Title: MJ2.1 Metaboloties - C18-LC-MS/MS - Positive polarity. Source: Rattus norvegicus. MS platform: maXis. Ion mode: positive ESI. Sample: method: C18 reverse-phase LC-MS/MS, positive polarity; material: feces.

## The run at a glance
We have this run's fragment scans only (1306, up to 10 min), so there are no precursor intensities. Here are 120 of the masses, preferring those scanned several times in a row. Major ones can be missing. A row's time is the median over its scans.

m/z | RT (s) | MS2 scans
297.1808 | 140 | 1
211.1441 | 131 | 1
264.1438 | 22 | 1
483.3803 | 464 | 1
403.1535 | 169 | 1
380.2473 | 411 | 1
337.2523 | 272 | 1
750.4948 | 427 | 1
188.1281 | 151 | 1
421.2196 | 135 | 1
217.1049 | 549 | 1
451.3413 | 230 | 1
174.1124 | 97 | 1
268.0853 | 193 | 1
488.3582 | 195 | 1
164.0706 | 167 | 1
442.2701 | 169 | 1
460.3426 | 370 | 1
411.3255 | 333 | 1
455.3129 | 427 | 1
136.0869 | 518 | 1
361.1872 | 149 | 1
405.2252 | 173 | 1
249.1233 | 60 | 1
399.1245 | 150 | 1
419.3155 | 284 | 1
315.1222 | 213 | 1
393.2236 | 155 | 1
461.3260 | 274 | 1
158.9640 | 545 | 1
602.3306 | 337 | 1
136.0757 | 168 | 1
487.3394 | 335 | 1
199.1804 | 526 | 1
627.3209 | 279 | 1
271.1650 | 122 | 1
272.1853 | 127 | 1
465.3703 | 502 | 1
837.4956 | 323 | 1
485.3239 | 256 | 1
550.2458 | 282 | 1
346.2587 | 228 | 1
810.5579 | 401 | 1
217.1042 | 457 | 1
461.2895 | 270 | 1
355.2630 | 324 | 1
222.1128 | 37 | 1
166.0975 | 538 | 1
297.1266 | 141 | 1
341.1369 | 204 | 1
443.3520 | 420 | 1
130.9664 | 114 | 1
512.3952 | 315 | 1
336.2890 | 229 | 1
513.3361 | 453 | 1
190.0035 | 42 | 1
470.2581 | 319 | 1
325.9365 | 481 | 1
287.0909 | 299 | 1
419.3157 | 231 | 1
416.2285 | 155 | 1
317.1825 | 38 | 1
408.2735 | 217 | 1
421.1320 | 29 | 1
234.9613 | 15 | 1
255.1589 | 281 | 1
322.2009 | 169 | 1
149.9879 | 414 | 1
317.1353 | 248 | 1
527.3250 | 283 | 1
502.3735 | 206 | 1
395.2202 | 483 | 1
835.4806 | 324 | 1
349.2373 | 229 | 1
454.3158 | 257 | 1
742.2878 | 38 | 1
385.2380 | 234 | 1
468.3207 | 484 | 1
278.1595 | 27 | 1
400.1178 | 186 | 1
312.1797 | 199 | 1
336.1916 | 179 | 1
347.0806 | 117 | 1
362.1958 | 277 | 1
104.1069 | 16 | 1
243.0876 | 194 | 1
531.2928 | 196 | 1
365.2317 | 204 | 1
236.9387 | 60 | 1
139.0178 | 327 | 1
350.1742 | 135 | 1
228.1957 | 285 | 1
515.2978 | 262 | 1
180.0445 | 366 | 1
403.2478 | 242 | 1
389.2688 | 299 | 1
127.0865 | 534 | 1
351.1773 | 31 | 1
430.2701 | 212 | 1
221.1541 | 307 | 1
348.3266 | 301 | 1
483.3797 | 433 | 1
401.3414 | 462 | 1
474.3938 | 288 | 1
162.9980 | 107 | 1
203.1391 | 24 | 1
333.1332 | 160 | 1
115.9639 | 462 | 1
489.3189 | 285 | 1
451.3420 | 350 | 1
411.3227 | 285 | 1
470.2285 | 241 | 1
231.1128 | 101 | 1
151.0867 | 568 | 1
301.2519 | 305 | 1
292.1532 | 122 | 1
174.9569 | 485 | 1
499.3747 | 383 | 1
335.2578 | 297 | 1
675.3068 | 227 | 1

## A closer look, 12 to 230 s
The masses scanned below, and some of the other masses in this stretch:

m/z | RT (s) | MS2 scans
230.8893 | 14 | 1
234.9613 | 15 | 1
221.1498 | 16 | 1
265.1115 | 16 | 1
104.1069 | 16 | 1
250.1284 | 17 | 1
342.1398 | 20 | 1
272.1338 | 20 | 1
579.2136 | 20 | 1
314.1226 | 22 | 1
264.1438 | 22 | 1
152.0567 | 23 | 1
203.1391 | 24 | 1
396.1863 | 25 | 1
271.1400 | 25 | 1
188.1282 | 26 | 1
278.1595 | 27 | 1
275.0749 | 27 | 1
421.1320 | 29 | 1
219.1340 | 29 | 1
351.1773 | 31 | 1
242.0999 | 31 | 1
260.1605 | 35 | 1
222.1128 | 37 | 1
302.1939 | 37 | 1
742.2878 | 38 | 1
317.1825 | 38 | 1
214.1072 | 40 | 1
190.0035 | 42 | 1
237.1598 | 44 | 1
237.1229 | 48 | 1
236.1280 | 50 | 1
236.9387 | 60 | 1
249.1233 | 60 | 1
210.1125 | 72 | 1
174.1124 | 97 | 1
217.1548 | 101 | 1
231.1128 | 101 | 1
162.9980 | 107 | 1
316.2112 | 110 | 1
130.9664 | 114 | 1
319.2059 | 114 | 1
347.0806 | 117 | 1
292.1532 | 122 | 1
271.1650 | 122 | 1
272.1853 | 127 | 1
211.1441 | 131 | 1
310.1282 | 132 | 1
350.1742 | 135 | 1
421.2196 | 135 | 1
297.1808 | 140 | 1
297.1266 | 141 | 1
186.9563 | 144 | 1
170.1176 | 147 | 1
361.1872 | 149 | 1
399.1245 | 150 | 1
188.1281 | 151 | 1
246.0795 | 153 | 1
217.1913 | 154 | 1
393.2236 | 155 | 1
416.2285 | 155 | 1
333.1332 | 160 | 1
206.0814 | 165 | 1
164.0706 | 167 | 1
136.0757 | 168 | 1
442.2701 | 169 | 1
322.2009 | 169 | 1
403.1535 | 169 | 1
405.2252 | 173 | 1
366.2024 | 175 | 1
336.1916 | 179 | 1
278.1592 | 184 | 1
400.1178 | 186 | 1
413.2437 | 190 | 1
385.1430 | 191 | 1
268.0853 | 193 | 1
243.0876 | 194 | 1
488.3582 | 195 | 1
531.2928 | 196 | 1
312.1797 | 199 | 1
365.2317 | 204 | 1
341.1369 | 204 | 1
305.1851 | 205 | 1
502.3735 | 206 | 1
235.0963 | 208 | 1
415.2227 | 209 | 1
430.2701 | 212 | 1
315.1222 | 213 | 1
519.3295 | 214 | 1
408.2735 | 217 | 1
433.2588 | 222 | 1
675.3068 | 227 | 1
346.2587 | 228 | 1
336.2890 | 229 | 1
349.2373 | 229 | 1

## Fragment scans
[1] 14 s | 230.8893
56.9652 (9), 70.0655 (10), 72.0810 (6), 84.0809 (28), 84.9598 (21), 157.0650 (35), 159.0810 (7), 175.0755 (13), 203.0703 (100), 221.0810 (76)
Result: No annotation.

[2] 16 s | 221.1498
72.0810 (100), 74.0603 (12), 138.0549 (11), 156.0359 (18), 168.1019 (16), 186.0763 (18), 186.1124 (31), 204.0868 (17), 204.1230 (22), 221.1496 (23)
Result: Likely formula C9H20N2O4 ([M+H]+, ion C9H21N2O4+).
Assigned peaks: m/z 72.0810 C4H10N+ loss of C5H11NO4; m/z 74.0603 C3H8NO+ loss of C6H13NO3; m/z 168.1019 C9H14NO2+ loss of 2 H2O + NH3; m/z 186.1124 C9H16NO3+ loss of H2O + NH3; m/z 204.1230 C9H18NO4+ loss of NH3; m/z 221.1496 C9H21N2O4+ (precursor)
Chance of each structure for C9H20N2O4 [M+H]+: NCCCCNCC(=O)C(O)C(O)CO (in silico): 0.13; NCCCCNCC1(O)OCC(O)C1O (in silico): 0.03; none of these: 0.84

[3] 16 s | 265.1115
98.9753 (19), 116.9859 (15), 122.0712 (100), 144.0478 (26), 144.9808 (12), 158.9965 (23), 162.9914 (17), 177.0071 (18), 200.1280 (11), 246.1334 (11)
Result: Ion formula C12H17N4OS+; adduct and structure open.
Assigned peaks: m/z 122.0712 C6H8N3+ loss of C6H9NOS; m/z 144.0478 C6H10NOS+ loss of C6H7N3

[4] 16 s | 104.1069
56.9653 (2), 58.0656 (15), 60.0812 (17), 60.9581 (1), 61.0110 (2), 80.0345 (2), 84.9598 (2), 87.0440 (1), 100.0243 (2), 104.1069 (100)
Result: Ion formula C5H14NO+; adduct and structure open. Class: Organonitrogen compounds. Possibly formed in the source.
Assigned peaks: m/z 58.0656 C3H8N+ loss of C2H6O; m/z 60.0812 C3H10N+ loss of C2H4O; m/z 104.1069 C5H14NO+ (precursor)

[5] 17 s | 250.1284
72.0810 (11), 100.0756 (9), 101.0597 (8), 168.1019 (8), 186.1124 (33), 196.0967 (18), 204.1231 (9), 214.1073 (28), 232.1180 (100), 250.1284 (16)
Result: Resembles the [M+H]+ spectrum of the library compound (CC(CO)NC(C=O)C(O)C(O)C(O)CO, m/z 238.1285); the precursor differs by +C. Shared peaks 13, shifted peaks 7. Ion C10H20NO6+, neutral C10H19NO6. The scaffold is a hypothesis.
Assigned peaks: m/z 100.0756 C5H10NO+ loss of C5H10O5; m/z 168.1019 C9H14NO2+; m/z 186.1124 C9H16NO3+ loss of CH2O2 + H2O; m/z 196.0967 C10H14NO3+ loss of 3 H2O; m/z 214.1073 C10H16NO4+ loss of 2 H2O; m/z 232.1180 C10H18NO5+ loss of H2O; m/z 250.1284 C10H20NO6+ (precursor)

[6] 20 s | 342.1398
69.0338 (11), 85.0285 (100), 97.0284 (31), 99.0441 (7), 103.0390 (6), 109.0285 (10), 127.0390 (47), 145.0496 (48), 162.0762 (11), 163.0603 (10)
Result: Likely formula C12H20O10 ([M+NH4]+, ion C12H24NO10+).
Assigned peaks: m/z 69.0338 C4H5O+; m/z 85.0285 C4H5O2+; m/z 97.0284 C5H5O2+; m/z 99.0441 C5H7O2+; m/z 103.0390 C4H7O3+; m/z 109.0285 C6H5O2+; m/z 127.0390 C6H7O3+; m/z 145.0496 C6H9O4+ loss of C6H15NO6; m/z 162.0762 C6H12NO4+ loss of C6H12O6; m/z 163.0603 C6H11O5+ loss of C6H13NO5
Chance of each structure for C12H20O10 [M+NH4]+: bis-fructose 2',1:2,1'-dianhydride, OCC1OC2(COC3(CO2)OC(CO)C(O)C3O)C(O)C1O: 0.11; OCC1OC(O)C(O)C(O)C1OC1OC2COC(C2O)C1O: 0.10; OCC1OC2OCC3(OCC(O)C(O)C3O)OC2C(O)C1O: 0.10; OCC1OC2OC3C(OC(CO)C(O)C3O)OC2C(O)C1O: 0.10; OCC1OC2OCC3(OC(CO)C(O)C3O)OC2C(O)C1O: 0.09; none of these: 0.50

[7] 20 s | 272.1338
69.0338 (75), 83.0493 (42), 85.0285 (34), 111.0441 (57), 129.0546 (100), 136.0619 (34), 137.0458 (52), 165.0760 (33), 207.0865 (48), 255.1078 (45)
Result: Ion formula C9H22NO8+; adduct and structure open.
Assigned peaks: m/z 69.0338 C4H5O+; m/z 83.0493 C5H7O+; m/z 85.0285 C4H5O2+; m/z 111.0441 C6H7O2+; m/z 129.0546 C6H9O3+; m/z 165.0760 C6H13O5+ loss of C3H9NO3; m/z 207.0865 C8H15O6+; m/z 255.1078 C9H19O8+ loss of NH3

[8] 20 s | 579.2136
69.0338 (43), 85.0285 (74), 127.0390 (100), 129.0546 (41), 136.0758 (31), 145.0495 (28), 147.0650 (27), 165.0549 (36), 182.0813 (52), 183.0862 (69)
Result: Likely formula C21H38O18 ([M+H]+, ion C21H39O18+).
Assigned peaks: m/z 69.0338 C4H5O+; m/z 85.0285 C4H5O2+; m/z 127.0390 C6H7O3+; m/z 129.0546 C6H9O3+; m/z 145.0495 C6H9O4+; m/z 147.0650 C6H11O4+; m/z 165.0549 C9H9O3+; m/z 183.0862 C6H15O6+

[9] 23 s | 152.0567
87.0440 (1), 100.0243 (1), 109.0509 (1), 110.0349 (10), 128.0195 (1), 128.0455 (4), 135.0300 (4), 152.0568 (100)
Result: Ion formula C5H6N5O+; adduct and structure open.
Assigned peaks: m/z 109.0509 C4H5N4+ loss of HNCO; m/z 110.0349 C4H4N3O+ loss of CH2N2; m/z 135.0300 C5H3N4O+ loss of NH3; m/z 152.0568 C5H6N5O+ (precursor)

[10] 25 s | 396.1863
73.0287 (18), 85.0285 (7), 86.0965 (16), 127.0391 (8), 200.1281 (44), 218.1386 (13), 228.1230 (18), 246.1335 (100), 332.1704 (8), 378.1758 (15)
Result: Best ion formula, uncertain: C16H30NO10+.
Assigned peaks: m/z 73.0287 C3H5O2+; m/z 85.0285 C4H5O2+; m/z 86.0965 C5H12N+; m/z 127.0391 C6H7O3+; m/z 200.1281 C10H18NO3+ loss of C6H12O7; m/z 218.1386 C10H20NO4+ loss of C6H10O6; m/z 228.1230 C11H18NO4+ loss of C5H12O6; m/z 246.1335 C11H20NO5+ loss of C5H10O5; m/z 332.1704 C15H26NO7+ loss of CH2O2 + H2O; m/z 378.1758 C16H28NO9+ loss of H2O

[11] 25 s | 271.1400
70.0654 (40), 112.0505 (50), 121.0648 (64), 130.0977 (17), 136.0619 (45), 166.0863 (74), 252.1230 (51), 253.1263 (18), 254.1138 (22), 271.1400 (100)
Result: Likely formula C11H18N4O4 ([M+H]+, ion C11H19N4O4+).
Assigned peaks: m/z 70.0654 C4H8N+; m/z 112.0505 C4H6N3O+ loss of C7H13NO3; m/z 121.0648 C8H9O+ loss of C3H10N4O3; m/z 130.0977 C5H12N3O+ loss of C6H7NO3; m/z 166.0863 C9H12NO2+ loss of C2H7N3O2; m/z 254.1138 C11H16N3O4+ loss of NH3; m/z 271.1400 C11H19N4O4+ (precursor)

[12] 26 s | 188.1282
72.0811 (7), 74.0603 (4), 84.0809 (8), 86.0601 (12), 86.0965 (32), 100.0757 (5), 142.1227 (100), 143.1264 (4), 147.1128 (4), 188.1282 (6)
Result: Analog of 2-methyl-2-(piperidin-1-yl)propanoic acid (CC(C)(C(=O)O)N1CCCCC1); mass difference +15.9949, +O. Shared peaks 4, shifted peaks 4. Ion C9H18NO3+, neutral C9H17NO3. Suggests an extra oxygen (hydroxylated or oxidized form). Treat the relationship as a lead only.
Assigned peaks: m/z 74.0603 C3H8NO+ loss of C6H10O2; m/z 84.0809 C5H10N+ loss of C4H8O3; m/z 86.0601 C4H8NO+ loss of C5H10O2; m/z 86.0965 C5H12N+ loss of C4H6O3; m/z 100.0757 C5H10NO+ loss of C4H8O2; m/z 142.1227 C8H16NO+ loss of CH2O2; m/z 188.1282 C9H18NO3+ (precursor)

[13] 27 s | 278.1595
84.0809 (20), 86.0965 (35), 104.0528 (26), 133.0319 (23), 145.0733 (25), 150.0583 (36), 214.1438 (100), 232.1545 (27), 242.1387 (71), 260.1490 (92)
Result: Likely formula C12H23NO6 ([M+H]+, ion C12H24NO6+).
Assigned peaks: m/z 84.0809 C5H10N+ loss of C7H14O6; m/z 86.0965 C5H12N+ loss of C7H12O6; m/z 214.1438 C11H20NO3+ loss of CH2O2 + H2O; m/z 232.1545 C11H22NO4+ loss of CH2O2; m/z 242.1387 C12H20NO4+ loss of 2 H2O; m/z 260.1490 C12H22NO5+ loss of H2O

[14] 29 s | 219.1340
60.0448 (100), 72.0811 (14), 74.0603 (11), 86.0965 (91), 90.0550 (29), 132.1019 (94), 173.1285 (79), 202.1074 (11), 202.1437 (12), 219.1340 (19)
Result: C9H18N2O4, seen as [M+H]+. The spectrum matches Serylleucine, CC(C)CC(NC(=O)C(N)CO)C(=O)O (MSI level 2). Could also be Ser-Ile (CCC(C)C(NC(=O)C(N)CO)C(=O)O).
Assigned peaks: m/z 60.0448 C2H6NO+ loss of C7H13NO3; m/z 72.0811 C4H10N+ loss of C5H9NO4; m/z 74.0603 C3H8NO+ loss of C6H11NO3; m/z 86.0965 C5H12N+ loss of C4H7NO4; m/z 132.1019 C6H14NO2+ loss of C3H5NO2; m/z 173.1285 C8H17N2O2+ loss of CH2O2; m/z 219.1340 C9H19N2O4+ (precursor)

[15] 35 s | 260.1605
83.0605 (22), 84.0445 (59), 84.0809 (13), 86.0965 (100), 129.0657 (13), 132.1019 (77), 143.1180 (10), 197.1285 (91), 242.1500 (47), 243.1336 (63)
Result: Tentatively Gln-Leu, CC(C)CC(NC(=O)C(N)CCC(N)=O)C(=O)O or a related isomer (C11H21N3O4, [M+H]+). Class: Carboxylic acids and derivatives.
Assigned peaks: m/z 83.0605 C4H7N2+ loss of C7H15NO4; m/z 84.0445 C4H6NO+ loss of C7H16N2O3; m/z 84.0809 C5H10N+ loss of C6H12N2O4; m/z 86.0965 C5H12N+ loss of C6H10N2O4; m/z 129.0657 C5H9N2O2+ loss of C6H13NO2; m/z 132.1019 C6H14NO2+ loss of C5H8N2O2; m/z 143.1180 C7H15N2O+ loss of C4H7NO3; m/z 197.1285 C10H17N2O2+ loss of CH5NO2; m/z 242.1500 C11H20N3O3+ loss of H2O; m/z 243.1336 C11H19N2O4+ loss of NH3
Chance of each structure for C11H21N3O4 [M+H]+: Gln-Leu, CC(C)CC(NC(=O)C(N)CCC(N)=O)C(=O)O: 0.33; Gln-Ile, CCC(C)C(NC(=O)C(N)CCC(N)=O)C(=O)O: 0.05; none of these: 0.62

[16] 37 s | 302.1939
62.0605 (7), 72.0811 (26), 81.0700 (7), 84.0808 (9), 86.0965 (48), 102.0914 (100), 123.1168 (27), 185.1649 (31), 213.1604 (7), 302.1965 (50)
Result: Best ion formula, uncertain: C15H28NO5+.
Assigned peaks: m/z 62.0605 C2H8NO+; m/z 72.0811 C4H10N+; m/z 81.0700 C6H9+; m/z 84.0808 C5H10N+; m/z 86.0965 C5H12N+; m/z 102.0914 C5H12NO+; m/z 123.1168 C9H15+ loss of C6H13NO5; m/z 302.1965 C15H28NO5+ (precursor)
Chance of each structure for C15H27NO5 [M+H]+: CC1(C)CC(OC(=O)CCC(=O)O)CC(C)(C)N1CCO: 0.18; CCON1C(C)(C)CC(OC(=O)CCC(=O)O)CC1(C)C: 0.05; none of these: 0.77

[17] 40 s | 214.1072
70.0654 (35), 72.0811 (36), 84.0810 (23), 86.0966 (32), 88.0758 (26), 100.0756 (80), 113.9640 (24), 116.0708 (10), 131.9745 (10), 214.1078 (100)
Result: Best ion formula, uncertain: C10H16NO4+.
Assigned peaks: m/z 70.0654 C4H8N+ loss of C6H8O4; m/z 72.0811 C4H10N+ loss of C6H6O4; m/z 84.0810 C5H10N+ loss of C5H6O4; m/z 86.0966 C5H12N+ loss of C5H4O4; m/z 88.0758 C4H10NO+ loss of C6H6O3; m/z 100.0756 C5H10NO+ loss of C5H6O3; m/z 116.0708 C5H10NO2+ loss of C5H6O2; m/z 214.1078 C10H16NO4+ (precursor)

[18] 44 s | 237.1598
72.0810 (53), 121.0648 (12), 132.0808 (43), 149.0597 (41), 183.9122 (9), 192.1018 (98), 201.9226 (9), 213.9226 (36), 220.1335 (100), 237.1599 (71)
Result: Ion formula C13H21N2O2+; adduct and structure open.
Assigned peaks: m/z 72.0810 C4H10N+ loss of C9H11NO2; m/z 121.0648 C8H9O+ loss of C5H12N2O; m/z 132.0808 C9H10N+ loss of C4H11NO2; m/z 149.0597 C9H9O2+ loss of C4H12N2; m/z 192.1018 C11H14NO2+ loss of C2H7N; m/z 220.1335 C13H18NO2+ loss of NH3; m/z 237.1599 C13H21N2O2+ (precursor)

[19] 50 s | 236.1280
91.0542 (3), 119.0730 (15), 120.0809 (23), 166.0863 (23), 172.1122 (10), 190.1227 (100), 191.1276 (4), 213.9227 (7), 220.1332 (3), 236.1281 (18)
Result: Likely formula C13H17NO3 ([M+H]+, ion C13H18NO3+). Class: Carboxylic acids and derivatives.
Assigned peaks: m/z 119.0730 C8H9N+•; m/z 120.0809 C8H10N+ loss of C5H8O3; m/z 166.0863 C9H12NO2+ loss of C4H6O; m/z 172.1122 C12H14N+ loss of CH2O2 + H2O; m/z 190.1227 C12H16NO+ loss of CH2O2; m/z 236.1281 C13H18NO3+ (precursor)
Chance of each structure for C13H17NO3 [M+H]+: 2-(2-methylpropanoylamino)-3-phenylpropanoic acid, CC(C)C(=O)NC(Cc1ccccc1)C(=O)O: 0.08; CC(=O)C(C)NC(Cc1ccccc1)C(=O)O (in silico): 0.06; Phe-C4:0, CCCC(=O)NC(Cc1ccccc1)C(=O)O: 0.05; none of these: 0.81

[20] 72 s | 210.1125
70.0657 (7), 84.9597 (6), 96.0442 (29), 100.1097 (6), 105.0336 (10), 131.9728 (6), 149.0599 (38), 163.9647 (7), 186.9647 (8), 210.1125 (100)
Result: Ion formula C11H16NO3+; adduct and structure open.
Assigned peaks: m/z 70.0657 C4H8N+ loss of C7H8O3; m/z 96.0442 C5H6NO+ loss of C6H10O2; m/z 105.0336 C7H5O+ loss of C4H11NO2; m/z 149.0599 C9H9O2+ loss of C2H7NO; m/z 210.1125 C11H16NO3+ (precursor)
Chance of each structure for C11H15NO3 [M+H]+: N,N-bis(2-hydroxyethyl)benzamide, O=C(c1ccccc1)N(CCO)CCO: 0.21; none of these: 0.79

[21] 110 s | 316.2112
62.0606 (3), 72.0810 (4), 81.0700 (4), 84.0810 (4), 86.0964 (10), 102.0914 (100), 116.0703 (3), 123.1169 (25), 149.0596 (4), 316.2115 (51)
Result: Likely formula C16H29NO5 ([M+H]+, ion C16H30NO5+).
Assigned peaks: m/z 81.0700 C6H9+; m/z 86.0964 C5H12N+; m/z 102.0914 C5H12NO+; m/z 123.1169 C9H15+ loss of C7H15NO5; m/z 149.0596 C9H9O2+; m/z 316.2115 C16H30NO5+ (precursor)
Chance of each structure for C16H29NO5 [M+H]+: COC(=O)CCC(=O)OCCN1C(C)(C)CC(O)CC1(C)C: 0.10; CC1(C)CC(OC(=O)CCCC(=O)O)CC(C)(C)N1CCO (in silico): 0.04; COC(=O)CCC(=O)OC1CC(C)(C)N(CCO)C(C)(C)C1 (in silico): 0.04; none of these: 0.82

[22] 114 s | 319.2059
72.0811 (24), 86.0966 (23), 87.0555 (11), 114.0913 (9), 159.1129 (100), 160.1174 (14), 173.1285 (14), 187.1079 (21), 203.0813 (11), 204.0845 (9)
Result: By mass alone: 173.1285 C8H17N2O2+, 159.1129 C7H15N2O2+, 114.0913 C6H12NO+, 87.0555 C3H7N2O+, 86.0966 C5H12N+, 72.0811 C4H10N+.

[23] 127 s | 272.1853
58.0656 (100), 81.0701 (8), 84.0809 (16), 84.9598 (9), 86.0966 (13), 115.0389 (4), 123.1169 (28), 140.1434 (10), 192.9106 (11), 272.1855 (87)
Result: Likely formula C14H25NO4 ([M+H]+, ion C14H26NO4+).
Assigned peaks: m/z 58.0656 C3H8N+; m/z 81.0701 C6H9+ loss of C8H17NO4; m/z 84.0809 C5H10N+ loss of C9H16O4; m/z 86.0966 C5H12N+ loss of C9H14O4; m/z 115.0389 C5H7O3+ loss of C9H19NO; m/z 123.1169 C9H15+ loss of C5H11NO4; m/z 140.1434 C9H18N+ loss of C5H8O4; m/z 272.1855 C14H26NO4+ (precursor)
Chance of each structure for C14H25NO4 [M+H]+: COC(=O)CCC(=O)OC1CC(C)(C)NC(C)(C)C1: 0.25; CC1(C)CC(OC(=O)CCCC(=O)O)CC(C)(C)N1: 0.23; CC(CC(=O)OC1CC(C)(C)NC(C)(C)C1)C(=O)O: 0.04; none of these: 0.48

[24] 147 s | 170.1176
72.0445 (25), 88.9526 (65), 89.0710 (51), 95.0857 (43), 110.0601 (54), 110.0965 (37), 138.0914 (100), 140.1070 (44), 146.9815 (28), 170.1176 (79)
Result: Best ion formula, uncertain: C9H16NO2+.
Assigned peaks: m/z 72.0445 C3H6NO+ loss of C6H10O; m/z 95.0857 C7H11+ loss of C2H5NO2; m/z 110.0601 C6H8NO+ loss of C3H8O; m/z 110.0965 C7H12N+ loss of C2H4O2; m/z 138.0914 C8H12NO+ loss of CH4O; m/z 140.1070 C8H14NO+ loss of CH2O; m/z 170.1176 C9H16NO2+ (precursor)

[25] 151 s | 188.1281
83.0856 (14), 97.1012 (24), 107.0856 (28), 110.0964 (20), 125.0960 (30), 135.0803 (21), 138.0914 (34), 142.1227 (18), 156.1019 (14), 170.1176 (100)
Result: Tentatively 9-amino-9-oxononanoic acid, NC(=O)CCCCCCCC(=O)O (C9H17NO3, [M+H]+).
Assigned peaks: m/z 83.0856 C6H11+ loss of C3H7NO3; m/z 97.1012 C7H13+ loss of C2H5NO3; m/z 107.0856 C8H11+; m/z 110.0964 C7H12N+ loss of C2H6O3; m/z 125.0960 C8H13O+ loss of CH5NO2; m/z 135.0803 C9H11O+ loss of 2 H2O + NH3; m/z 138.0914 C8H12NO+; m/z 142.1227 C8H16NO+ loss of CH2O2; m/z 156.1019 C8H14NO2+ loss of CH4O; m/z 170.1176 C9H16NO2+ loss of H2O
Chance of each structure for C9H17NO3 [M+H]+: 9-amino-9-oxononanoic acid, NC(=O)CCCCCCCC(=O)O: 0.50; 8-amino-7-oxononanoic acid, CC(N)C(=O)CCCCCC(=O)O: 0.07; 8-amino-2-methyl-8-oxooctanoic acid, CC(CCCCCC(N)=O)C(=O)O: 0.05; none of these: 0.38

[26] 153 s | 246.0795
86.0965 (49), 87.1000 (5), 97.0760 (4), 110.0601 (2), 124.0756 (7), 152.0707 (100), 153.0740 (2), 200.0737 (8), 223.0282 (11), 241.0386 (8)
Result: Candidate ion formulas, none certain: C10H16NO4S+, score 0.88. The first would be C10H15NO4S as [M+H]+. Assuming C10H16NO4S+: fragment formulas: 200.0737 C9H14NO2S+, 152.0707 C8H10NO2+, 124.0756 C7H10NO+, 86.0965 C5H12N+.

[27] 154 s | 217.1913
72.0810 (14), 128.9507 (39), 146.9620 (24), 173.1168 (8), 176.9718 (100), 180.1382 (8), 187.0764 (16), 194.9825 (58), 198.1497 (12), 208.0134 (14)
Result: By mass alone: 72.0810 C4H10N+.

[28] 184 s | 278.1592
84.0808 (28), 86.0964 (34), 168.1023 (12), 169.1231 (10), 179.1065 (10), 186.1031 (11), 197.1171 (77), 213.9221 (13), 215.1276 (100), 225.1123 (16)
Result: Best ion formula, uncertain: C12H24NO6+.
Assigned peaks: m/z 84.0808 C5H10N+ loss of C7H14O6; m/z 86.0964 C5H12N+ loss of C7H12O6; m/z 168.1023 C9H14NO2+; m/z 169.1231 C10H17O2+ loss of C2H7NO4; m/z 179.1065 C11H15O2+; m/z 197.1171 C11H17O3+; m/z 215.1276 C11H19O4+ loss of CH5NO2; m/z 225.1123 C12H17O4+ loss of 2 H2O + NH3

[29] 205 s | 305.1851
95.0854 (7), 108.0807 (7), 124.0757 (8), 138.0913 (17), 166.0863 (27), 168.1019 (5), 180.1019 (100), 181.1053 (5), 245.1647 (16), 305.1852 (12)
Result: Ion formula C17H25N2O3+; adduct and structure open.
Assigned peaks: m/z 95.0854 C7H11+; m/z 108.0807 C7H10N+ loss of C10H15NO3; m/z 124.0757 C7H10NO+ loss of C10H15NO2; m/z 138.0913 C8H12NO+ loss of C9H13NO2; m/z 166.0863 C9H12NO2+ loss of C8H13NO; m/z 168.1019 C9H14NO2+ loss of C8H11NO; m/z 180.1019 C10H14NO2+ loss of C7H11NO; m/z 245.1647 C15H21N2O+ loss of C2H4O2; m/z 305.1852 C17H25N2O3+ (precursor)

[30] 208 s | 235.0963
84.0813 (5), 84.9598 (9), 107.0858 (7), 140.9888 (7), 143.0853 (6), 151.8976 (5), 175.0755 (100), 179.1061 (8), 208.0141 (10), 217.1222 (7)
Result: Ion formula C13H15O4+; adduct and structure open.
Assigned peaks: m/z 107.0858 C8H11+ loss of C5H4O4; m/z 143.0853 C11H11+ loss of C2H4O4; m/z 175.0755 C11H11O2+ loss of C2H4O2; m/z 179.1061 C11H15O2+ loss of C2O2

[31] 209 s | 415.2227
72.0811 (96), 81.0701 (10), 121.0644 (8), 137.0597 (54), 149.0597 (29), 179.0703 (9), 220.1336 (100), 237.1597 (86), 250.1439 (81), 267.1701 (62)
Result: Likely formula C23H30N2O5 ([M+H]+, ion C23H31N2O5+).
Assigned peaks: m/z 72.0811 C4H10N+; m/z 81.0701 C6H9+; m/z 121.0644 C8H9O+; m/z 137.0597 C8H9O2+; m/z 149.0597 C9H9O2+; m/z 179.0703 C10H11O3+; m/z 220.1336 C13H18NO2+ loss of C10H13NO3; m/z 237.1597 C13H21N2O2+ loss of C10H10O3; m/z 250.1439 C14H20NO3+ loss of C9H11NO2; m/z 267.1701 C14H23N2O3+ loss of C9H8O2
Chance of each structure for C23H30N2O5 [M+H]+: COc1cc(CCC(=O)NCCCCNC(=O)CCc2ccc(O)cc2)ccc1O (in silico): 0.20; none of these: 0.80

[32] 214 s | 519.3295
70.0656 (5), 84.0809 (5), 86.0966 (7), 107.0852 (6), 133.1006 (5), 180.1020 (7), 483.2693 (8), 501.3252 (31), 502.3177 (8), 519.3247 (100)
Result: By mass alone: 133.1006 C10H13+, 107.0852 C8H11+, 86.0966 C5H12N+, 84.0809 C5H10N+, 70.0656 C4H8N+.

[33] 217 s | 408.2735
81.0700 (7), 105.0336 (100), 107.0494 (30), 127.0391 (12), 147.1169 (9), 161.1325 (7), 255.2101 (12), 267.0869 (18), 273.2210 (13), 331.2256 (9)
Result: Ion formula C23H38NO5+; adduct and structure open.
Assigned peaks: m/z 81.0700 C6H9+; m/z 105.0336 C7H5O+; m/z 107.0494 C7H7O+; m/z 127.0391 C6H7O3+; m/z 147.1169 C11H15+; m/z 161.1325 C12H17+; m/z 255.2101 C19H27+ loss of C4H11NO5; m/z 273.2210 C19H29O+ loss of C4H9NO4; m/z 331.2256 C21H31O3+ loss of C2H7NO2

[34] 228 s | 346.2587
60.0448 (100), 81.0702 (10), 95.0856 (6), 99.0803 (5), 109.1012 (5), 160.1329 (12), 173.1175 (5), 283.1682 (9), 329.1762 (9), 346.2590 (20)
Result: Ion formula C18H36NO5+; adduct and structure open.
Assigned peaks: m/z 60.0448 C2H6NO+; m/z 81.0702 C6H9+; m/z 95.0856 C7H11+; m/z 99.0803 C6H11O+; m/z 109.1012 C8H13+; m/z 160.1329 C8H18NO2+ loss of C10H18O3; m/z 173.1175 C9H17O3+ loss of C9H19NO2; m/z 346.2590 C18H36NO5+ (precursor)

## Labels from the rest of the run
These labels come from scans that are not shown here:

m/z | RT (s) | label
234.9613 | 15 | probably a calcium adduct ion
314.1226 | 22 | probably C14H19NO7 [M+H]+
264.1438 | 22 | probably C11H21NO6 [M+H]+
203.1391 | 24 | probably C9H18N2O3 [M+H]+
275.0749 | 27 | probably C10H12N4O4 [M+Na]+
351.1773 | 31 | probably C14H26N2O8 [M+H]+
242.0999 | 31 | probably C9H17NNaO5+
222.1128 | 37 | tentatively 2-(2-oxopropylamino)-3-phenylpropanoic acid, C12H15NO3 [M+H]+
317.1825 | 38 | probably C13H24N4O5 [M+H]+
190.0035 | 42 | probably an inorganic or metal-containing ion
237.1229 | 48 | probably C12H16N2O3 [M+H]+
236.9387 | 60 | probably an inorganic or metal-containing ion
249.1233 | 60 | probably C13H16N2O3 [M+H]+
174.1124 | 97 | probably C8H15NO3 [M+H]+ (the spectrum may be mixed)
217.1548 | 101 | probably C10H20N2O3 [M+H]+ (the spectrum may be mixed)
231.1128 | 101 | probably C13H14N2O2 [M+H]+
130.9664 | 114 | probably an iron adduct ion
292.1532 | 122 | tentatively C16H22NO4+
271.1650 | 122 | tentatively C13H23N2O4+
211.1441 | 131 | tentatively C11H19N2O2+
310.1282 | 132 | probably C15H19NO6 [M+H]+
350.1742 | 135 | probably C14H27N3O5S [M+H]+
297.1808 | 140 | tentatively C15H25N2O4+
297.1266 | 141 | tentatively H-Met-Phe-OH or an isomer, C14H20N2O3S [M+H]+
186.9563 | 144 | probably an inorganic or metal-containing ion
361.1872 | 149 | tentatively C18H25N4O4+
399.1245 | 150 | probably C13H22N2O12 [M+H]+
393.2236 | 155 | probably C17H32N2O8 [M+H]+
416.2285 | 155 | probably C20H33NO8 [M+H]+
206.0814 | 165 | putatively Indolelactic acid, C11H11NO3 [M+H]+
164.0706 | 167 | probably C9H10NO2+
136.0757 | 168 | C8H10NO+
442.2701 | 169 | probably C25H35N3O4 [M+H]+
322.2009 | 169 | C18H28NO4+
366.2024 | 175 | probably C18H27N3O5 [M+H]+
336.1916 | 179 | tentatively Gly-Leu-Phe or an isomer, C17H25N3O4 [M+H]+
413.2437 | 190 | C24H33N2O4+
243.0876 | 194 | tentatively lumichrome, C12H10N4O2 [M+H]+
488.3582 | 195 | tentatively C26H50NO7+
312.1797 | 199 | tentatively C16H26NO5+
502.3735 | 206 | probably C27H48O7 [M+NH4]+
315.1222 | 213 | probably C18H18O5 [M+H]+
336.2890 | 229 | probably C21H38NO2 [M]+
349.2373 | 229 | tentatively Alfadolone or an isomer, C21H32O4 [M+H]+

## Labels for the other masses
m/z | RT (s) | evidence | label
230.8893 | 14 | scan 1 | unassigned
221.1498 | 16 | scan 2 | probably C9H20N2O4 [M+H]+
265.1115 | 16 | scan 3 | C12H17N4OS+
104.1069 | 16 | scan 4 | C5H14NO+
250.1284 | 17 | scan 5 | probably C10H19NO6 [M+H]+
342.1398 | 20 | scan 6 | probably C12H20O10 [M+NH4]+
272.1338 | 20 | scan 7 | C9H22NO8+
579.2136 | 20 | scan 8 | probably C21H38O18 [M+H]+
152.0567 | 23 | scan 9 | C5H6N5O+
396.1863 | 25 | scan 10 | tentatively C16H30NO10+
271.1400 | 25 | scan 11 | probably C11H18N4O4 [M+H]+
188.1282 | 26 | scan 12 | C9H18NO3+
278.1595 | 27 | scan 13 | probably C12H23NO6 [M+H]+
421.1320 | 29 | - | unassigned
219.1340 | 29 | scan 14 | putatively Serylleucine or an isomer, C9H18N2O4 [M+H]+
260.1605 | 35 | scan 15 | tentatively Gln-Leu or an isomer, C11H21N3O4 [M+H]+
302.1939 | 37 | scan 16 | tentatively C15H28NO5+
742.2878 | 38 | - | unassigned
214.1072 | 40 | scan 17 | tentatively C10H16NO4+
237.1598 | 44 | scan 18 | C13H21N2O2+
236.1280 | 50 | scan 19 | probably C13H17NO3 [M+H]+
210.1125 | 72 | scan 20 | C11H16NO3+
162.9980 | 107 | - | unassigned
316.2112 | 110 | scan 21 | probably C16H29NO5 [M+H]+
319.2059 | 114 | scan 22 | unassigned
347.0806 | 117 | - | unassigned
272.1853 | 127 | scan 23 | probably C14H25NO4 [M+H]+
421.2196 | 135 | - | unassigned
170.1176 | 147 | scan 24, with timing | probably [M+H-H2O]+ of the molecule that gives 188.1281 (tentatively 9-amino-9-oxononanoic acid)
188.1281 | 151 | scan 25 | tentatively 9-amino-9-oxononanoic acid, C9H17NO3 [M+H]+
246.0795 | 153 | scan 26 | unassigned
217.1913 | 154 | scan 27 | unassigned
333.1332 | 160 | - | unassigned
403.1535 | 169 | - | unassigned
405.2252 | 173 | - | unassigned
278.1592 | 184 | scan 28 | tentatively C12H24NO6+
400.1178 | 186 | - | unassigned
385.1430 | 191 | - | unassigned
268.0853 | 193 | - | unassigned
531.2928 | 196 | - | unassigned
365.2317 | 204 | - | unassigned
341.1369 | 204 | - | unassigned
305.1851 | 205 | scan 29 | C17H25N2O3+
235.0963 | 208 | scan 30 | C13H15O4+
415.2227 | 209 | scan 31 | probably C23H30N2O5 [M+H]+
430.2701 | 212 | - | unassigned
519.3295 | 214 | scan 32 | unassigned
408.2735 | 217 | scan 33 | C23H38NO5+
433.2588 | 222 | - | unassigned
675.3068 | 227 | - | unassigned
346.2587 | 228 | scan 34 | C18H36NO5+

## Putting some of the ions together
- At 151 s, 2 masses probably come from one molecule, tentatively 9-amino-9-oxononanoic acid (C9H17NO3): 188.1281 [M+H]+ and 170.1176 [M+H-H2O]+.